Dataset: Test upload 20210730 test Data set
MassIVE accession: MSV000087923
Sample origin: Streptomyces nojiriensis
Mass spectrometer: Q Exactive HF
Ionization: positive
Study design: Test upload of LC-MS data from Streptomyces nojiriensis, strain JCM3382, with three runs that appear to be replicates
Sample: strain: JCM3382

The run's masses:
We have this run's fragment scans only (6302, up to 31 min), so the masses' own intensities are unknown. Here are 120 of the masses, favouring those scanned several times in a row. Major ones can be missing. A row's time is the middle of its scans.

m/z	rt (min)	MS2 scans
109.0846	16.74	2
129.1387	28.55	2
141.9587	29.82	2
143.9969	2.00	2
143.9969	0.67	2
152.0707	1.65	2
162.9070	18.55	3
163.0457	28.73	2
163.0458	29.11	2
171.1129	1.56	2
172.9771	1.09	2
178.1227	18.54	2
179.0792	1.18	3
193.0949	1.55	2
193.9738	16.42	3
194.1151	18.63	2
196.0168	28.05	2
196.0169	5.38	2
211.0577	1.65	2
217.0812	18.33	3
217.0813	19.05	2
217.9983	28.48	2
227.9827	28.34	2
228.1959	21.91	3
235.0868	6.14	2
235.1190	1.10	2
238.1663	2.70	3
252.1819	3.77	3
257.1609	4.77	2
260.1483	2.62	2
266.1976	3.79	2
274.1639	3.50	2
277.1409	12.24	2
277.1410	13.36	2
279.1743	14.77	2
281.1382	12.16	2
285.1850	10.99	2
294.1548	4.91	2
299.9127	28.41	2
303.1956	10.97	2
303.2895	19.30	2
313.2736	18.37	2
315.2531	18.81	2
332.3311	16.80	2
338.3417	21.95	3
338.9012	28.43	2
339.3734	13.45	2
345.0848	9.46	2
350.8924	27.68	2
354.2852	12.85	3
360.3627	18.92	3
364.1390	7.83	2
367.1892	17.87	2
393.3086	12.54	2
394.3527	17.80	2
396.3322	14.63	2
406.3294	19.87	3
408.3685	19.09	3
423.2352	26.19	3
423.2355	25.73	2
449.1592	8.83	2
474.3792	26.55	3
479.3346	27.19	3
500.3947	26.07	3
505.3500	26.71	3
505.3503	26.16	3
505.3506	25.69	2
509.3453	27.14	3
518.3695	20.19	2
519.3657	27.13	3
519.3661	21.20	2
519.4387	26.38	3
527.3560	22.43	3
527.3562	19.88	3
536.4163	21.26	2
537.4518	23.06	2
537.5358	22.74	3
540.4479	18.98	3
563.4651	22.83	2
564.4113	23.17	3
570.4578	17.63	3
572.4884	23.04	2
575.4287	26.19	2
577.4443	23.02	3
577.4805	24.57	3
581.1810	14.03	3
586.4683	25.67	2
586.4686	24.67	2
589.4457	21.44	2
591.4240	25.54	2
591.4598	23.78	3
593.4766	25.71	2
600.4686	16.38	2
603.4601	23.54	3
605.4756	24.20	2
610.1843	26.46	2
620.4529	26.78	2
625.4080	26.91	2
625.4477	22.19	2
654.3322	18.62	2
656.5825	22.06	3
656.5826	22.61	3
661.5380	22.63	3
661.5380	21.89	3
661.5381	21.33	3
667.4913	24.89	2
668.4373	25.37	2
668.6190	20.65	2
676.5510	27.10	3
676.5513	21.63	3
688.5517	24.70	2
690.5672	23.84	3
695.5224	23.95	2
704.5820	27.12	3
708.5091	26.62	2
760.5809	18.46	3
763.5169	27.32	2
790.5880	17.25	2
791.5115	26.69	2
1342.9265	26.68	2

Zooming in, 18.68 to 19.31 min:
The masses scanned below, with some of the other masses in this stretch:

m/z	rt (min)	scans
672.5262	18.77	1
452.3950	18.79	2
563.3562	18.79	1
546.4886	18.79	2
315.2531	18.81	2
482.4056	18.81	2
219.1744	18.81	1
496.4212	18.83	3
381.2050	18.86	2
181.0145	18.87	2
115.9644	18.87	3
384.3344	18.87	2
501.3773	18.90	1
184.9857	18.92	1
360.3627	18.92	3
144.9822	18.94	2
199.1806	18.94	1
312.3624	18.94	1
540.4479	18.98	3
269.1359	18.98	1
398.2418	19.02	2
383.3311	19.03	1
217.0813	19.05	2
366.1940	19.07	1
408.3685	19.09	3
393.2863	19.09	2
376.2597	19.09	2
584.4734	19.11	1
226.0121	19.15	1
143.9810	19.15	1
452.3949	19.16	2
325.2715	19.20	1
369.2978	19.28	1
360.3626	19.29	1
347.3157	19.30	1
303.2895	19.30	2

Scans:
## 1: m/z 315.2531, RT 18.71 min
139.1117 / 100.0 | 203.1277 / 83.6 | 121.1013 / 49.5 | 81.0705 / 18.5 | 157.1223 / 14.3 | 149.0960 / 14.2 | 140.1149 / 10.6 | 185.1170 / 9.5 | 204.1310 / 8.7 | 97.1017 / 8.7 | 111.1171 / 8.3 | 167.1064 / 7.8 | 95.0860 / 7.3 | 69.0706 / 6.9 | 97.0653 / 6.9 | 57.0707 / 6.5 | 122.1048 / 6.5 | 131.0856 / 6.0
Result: Level 2: Dibutyl sebacate | C18H34O4 | [M+H]+ | C(=O)(CCCCCCCCC(=O)OCCCC)OCCCC

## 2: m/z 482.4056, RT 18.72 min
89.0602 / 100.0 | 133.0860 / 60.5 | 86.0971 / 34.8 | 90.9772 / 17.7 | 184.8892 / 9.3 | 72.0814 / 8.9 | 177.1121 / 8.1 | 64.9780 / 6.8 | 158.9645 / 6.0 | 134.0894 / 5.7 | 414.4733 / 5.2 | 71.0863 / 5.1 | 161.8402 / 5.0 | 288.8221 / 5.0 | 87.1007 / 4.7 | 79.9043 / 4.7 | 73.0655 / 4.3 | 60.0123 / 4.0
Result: The ion is C25H56NO7+. Likely class: Organooxygen compounds. A better scan would help confirm this.

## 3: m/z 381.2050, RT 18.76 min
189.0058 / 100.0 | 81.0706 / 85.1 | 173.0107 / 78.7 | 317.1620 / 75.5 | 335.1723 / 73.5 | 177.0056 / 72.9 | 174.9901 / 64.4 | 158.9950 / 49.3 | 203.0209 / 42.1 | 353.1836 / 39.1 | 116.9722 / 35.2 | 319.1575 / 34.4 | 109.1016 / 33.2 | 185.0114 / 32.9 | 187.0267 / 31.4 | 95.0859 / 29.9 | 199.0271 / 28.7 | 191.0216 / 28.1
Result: Low-mass fragments fit 109.1016 C8H13+, 95.0859 C7H11+. No confident formula. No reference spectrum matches.

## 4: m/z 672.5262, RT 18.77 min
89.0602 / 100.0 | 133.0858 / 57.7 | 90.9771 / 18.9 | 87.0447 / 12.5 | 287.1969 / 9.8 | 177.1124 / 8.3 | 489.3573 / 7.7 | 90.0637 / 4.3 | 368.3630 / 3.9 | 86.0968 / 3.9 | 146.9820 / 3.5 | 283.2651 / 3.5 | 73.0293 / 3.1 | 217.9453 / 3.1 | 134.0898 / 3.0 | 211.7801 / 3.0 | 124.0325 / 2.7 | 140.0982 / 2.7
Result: Tentatively CCCCCCCCCCCCCCOCCOCCOCCOCCOCCOCCOCCOCCOCCOCCO or a related isomer (C34H70O11, [M+NH4]+). Likely class: Organooxygen compounds.

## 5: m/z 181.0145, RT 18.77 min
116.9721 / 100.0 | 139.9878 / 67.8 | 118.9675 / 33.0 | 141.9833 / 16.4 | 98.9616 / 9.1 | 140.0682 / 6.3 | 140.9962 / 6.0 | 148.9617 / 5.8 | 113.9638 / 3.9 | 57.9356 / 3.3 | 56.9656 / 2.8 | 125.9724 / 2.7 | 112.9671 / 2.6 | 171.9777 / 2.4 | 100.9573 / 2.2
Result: Likely inorganic or metal-containing ion.

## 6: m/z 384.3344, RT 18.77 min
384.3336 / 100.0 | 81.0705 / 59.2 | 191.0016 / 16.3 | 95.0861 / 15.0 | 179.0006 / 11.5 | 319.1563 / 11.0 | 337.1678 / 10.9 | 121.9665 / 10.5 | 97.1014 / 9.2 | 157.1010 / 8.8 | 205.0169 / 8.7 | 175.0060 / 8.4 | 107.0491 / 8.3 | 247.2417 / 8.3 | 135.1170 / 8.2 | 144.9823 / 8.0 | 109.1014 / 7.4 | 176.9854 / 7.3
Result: Low-mass fragments fit 135.1170 C10H15+, 107.0491 C7H7O+, 97.1014 C7H13+, 95.0861 C7H11+, 81.0705 C6H9+. No confident formula. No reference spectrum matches.

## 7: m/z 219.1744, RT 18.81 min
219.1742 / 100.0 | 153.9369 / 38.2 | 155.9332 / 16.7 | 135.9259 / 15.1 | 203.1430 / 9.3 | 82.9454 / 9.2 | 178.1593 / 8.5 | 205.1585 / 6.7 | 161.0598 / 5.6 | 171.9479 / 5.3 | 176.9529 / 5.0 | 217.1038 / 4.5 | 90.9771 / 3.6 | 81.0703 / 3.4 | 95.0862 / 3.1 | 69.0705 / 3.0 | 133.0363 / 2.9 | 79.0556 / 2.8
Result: Ion formula probably C15H23O+. This spectrum alone may not be enough to confirm it.

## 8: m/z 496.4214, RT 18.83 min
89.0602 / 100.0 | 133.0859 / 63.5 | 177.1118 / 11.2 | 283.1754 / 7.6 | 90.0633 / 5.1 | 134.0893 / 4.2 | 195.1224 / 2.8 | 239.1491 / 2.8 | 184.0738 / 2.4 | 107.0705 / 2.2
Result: Likely formula C26H54O7 ([M+NH4]+, ion C26H58NO7+).

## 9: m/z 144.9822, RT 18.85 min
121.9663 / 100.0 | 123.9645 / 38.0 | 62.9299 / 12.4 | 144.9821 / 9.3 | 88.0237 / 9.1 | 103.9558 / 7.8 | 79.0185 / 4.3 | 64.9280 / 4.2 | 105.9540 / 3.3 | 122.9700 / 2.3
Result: Likely inorganic or metal-containing ion.

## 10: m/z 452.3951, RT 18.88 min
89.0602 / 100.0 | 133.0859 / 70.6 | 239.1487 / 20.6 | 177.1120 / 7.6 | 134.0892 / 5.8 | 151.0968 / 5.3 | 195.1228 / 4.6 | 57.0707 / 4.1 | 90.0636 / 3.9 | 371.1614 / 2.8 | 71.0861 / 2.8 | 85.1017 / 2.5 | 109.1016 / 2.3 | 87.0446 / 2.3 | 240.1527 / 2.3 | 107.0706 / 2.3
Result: [M+NH4]+ of C24H50O6; probably CCCCCCCCCCCCCCOCCOCCOCCOCCOCCO or a near isomer.

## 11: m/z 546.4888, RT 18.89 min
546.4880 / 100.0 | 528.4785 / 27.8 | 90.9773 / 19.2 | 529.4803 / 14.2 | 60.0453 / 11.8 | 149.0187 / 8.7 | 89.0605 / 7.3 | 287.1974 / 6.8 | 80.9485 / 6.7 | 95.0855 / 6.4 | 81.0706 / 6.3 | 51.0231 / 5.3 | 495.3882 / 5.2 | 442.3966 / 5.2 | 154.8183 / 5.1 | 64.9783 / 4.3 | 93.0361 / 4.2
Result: Mass differences fit H2O to 528.4785. Ion formula probably C35H64NO3+.

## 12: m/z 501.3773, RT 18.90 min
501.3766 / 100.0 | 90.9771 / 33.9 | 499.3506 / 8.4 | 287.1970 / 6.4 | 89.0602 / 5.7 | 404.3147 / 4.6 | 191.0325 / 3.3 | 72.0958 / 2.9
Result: Ion formula probably C26H54NaO7+. Another ion of the same compound would help confirm this.

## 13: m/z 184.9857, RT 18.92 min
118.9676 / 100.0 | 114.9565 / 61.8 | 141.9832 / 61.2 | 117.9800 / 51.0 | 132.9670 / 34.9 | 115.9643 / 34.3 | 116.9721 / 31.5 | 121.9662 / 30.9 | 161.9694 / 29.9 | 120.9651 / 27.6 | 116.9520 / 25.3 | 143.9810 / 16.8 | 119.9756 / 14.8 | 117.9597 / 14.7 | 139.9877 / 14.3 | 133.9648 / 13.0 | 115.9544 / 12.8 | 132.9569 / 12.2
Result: Likely inorganic or metal-containing ion.

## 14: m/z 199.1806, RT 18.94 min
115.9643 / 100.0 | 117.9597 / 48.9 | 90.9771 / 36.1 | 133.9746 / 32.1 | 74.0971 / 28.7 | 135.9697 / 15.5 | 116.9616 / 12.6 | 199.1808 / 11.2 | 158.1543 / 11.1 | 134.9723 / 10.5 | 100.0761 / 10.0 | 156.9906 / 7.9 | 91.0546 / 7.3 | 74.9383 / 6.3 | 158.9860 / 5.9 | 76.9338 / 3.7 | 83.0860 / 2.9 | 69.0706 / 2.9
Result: Likely formula C11H22N2O ([M+H]+, ion C11H23N2O+). Much of the strong signal is not assigned to this ion.

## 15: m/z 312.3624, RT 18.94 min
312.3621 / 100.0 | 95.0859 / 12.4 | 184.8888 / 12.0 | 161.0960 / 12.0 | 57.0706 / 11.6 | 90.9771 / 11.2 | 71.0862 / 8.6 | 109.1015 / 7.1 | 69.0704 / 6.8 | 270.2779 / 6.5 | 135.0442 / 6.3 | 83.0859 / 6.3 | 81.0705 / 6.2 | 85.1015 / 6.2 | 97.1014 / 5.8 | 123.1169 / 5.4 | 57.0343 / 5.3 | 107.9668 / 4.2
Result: Ion formula probably C21H46N+. This spectrum alone may not be enough to confirm it.

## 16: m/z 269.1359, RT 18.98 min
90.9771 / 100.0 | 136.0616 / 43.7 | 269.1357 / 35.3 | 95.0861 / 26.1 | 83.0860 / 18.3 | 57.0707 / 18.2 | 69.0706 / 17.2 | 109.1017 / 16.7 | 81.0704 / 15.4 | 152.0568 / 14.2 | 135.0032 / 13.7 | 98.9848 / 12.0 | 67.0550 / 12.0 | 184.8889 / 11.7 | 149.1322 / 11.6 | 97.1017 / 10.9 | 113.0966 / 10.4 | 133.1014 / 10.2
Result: Ion formula probably C12H22NaO5+. This spectrum alone may not be enough to confirm it.

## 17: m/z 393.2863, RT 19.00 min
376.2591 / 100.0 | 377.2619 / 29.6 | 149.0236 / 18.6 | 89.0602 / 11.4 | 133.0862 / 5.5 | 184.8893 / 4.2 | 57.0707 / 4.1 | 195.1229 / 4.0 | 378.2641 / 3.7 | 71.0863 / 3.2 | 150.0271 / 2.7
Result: Mass differences fit NH3 to 376.2591. Ion formula probably C21H37N4O3+.

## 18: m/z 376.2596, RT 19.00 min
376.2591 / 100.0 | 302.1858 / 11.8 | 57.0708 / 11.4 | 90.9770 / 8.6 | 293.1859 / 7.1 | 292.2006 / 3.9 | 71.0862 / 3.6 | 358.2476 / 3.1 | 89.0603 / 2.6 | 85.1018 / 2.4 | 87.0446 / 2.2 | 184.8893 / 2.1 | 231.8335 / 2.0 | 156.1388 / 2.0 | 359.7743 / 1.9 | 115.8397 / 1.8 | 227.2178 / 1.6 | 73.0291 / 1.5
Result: Ion formula probably C21H34N3O3+.

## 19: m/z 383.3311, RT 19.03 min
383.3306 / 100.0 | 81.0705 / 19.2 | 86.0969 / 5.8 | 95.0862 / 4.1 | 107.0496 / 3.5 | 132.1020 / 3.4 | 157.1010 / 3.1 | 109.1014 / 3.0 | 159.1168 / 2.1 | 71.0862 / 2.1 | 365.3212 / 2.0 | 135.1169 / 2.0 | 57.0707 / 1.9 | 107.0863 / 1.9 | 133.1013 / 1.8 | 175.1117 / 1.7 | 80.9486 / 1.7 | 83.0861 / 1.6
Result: Mass differences fit H2O to 365.3212. Low-mass fragments fit 157.1010 C12H13+, 132.1020 C6H14NO2+, 107.0496 C7H7O+, 95.0862 C7H11+, 86.0969 C5H12N+. Often a marker: 86.0969 (leucine or isoleucine immonium); isomers are possible. No confident formula. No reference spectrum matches.

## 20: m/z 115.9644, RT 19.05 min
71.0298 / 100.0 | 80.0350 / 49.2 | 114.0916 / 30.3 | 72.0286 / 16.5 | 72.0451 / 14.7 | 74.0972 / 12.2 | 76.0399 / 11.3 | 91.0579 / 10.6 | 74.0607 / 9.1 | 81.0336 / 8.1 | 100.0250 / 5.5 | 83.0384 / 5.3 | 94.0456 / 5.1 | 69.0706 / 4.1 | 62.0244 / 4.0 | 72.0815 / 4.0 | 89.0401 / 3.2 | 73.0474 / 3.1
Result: No confident formula. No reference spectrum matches.

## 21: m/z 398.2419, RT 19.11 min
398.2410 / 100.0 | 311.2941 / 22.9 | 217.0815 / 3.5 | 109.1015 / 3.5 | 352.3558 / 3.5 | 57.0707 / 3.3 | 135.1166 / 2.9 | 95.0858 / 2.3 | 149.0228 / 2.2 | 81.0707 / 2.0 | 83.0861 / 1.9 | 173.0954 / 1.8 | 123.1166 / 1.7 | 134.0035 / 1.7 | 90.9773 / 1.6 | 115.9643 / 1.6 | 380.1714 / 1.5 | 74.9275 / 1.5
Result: Ion formula probably C21H33N3NaO3+. Another ion of the same compound would help confirm this.

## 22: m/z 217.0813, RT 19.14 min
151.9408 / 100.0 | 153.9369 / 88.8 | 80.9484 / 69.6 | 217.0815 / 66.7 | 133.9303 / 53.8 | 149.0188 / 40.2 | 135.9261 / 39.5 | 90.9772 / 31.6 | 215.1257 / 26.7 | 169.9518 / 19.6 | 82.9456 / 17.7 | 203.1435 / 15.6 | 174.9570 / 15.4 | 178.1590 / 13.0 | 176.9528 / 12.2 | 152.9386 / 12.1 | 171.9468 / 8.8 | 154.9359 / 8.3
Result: Mass differences fit C5H8 to 149.0188. No confident formula. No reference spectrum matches.

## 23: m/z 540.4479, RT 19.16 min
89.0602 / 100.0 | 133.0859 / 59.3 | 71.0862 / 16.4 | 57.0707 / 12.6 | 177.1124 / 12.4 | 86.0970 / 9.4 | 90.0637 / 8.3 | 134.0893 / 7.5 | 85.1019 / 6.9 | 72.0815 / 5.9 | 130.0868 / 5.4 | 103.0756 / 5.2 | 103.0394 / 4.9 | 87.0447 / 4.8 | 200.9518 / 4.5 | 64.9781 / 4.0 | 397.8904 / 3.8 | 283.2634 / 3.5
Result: Likely formula C28H58O8 ([M+NH4]+, ion C28H62NO8+).
Structure candidates for C28H58O8 [M+NH4]+, most likely first:
  CCCCCCCCCCCCCCOCCOCCOCCOCCOCCOCCOCCO 48%
  none of these 52%

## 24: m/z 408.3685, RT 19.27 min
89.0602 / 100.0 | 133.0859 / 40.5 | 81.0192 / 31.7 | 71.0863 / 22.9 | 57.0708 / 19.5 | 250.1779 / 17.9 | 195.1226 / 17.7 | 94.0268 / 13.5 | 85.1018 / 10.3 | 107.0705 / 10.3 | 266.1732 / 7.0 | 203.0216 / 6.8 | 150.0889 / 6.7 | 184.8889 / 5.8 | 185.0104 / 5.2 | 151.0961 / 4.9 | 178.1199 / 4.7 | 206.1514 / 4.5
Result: Likely formula C22H46O5 ([M+NH4]+, ion C22H50NO5+).
Structure candidates for C22H46O5 [M+NH4]+, most likely first:
  2-[2-[2-(2-tetradecoxyethoxy)ethoxy]ethoxy]ethanol, CCCCCCCCCCCCCCOCCOCCOCCOCCO 41%
  none of these 59%

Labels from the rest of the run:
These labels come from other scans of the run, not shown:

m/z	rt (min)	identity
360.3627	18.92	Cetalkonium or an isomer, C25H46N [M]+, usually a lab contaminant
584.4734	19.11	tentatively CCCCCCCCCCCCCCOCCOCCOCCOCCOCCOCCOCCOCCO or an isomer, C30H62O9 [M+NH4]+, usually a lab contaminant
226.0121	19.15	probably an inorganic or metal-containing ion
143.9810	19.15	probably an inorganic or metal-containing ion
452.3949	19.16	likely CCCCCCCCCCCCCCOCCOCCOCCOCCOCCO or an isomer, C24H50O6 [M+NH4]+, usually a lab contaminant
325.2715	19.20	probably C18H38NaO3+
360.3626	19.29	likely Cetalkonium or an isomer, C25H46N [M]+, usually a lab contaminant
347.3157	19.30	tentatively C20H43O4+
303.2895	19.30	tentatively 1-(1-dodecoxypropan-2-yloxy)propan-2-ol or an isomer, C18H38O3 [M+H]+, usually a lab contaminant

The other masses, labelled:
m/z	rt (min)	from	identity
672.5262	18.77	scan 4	tentatively CCCCCCCCCCCCCCOCCOCCOCCOCCOCCOCCOCCOCCOCCOCCO or an isomer, C34H70O11 [M+NH4]+, usually a lab contaminant
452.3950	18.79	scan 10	likely CCCCCCCCCCCCCCOCCOCCOCCOCCOCCO or an isomer, C24H50O6 [M+NH4]+, usually a lab contaminant
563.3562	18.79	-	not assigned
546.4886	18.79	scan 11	tentatively C35H64NO3+
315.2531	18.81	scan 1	putatively Dibutyl sebacate, C18H34O4 [M+H]+, usually a lab contaminant
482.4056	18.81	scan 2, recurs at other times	probably C25H56NO7+ (perhaps background, or a peak's tail)
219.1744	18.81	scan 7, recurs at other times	tentatively C15H23O+ (perhaps background, or a peak's tail)
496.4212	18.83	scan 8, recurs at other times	probably C26H54O7 [M+NH4]+ (perhaps background, or a peak's tail)
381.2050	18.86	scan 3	not assigned
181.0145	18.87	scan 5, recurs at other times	probably an inorganic or metal-containing ion (perhaps background, or a peak's tail)
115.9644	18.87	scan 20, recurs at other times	not assigned (perhaps background, or a peak's tail)
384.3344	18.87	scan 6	not assigned
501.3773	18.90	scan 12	tentatively C26H54NaO7+
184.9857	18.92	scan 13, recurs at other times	probably an inorganic or metal-containing ion (perhaps background, or a peak's tail)
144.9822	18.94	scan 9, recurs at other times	probably an inorganic or metal-containing ion (perhaps background, or a peak's tail)
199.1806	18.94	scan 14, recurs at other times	probably C11H22N2O [M+H]+ (the spectrum may be mixed) (perhaps background, or a peak's tail)
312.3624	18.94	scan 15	tentatively C21H46N+
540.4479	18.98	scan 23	probably C28H58O8 [M+NH4]+
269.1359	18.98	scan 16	tentatively C12H22NaO5+
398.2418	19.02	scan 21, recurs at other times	tentatively C21H33N3NaO3+ (perhaps background, or a peak's tail)
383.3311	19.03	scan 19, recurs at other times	not assigned (perhaps background, or a peak's tail)
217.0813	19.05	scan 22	not assigned
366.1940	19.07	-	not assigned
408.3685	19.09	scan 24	probably C22H46O5 [M+NH4]+
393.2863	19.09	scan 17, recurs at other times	tentatively C21H37N4O3+ (perhaps background, or a peak's tail)
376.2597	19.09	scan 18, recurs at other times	tentatively C21H34N3O3+ (perhaps background, or a peak's tail)
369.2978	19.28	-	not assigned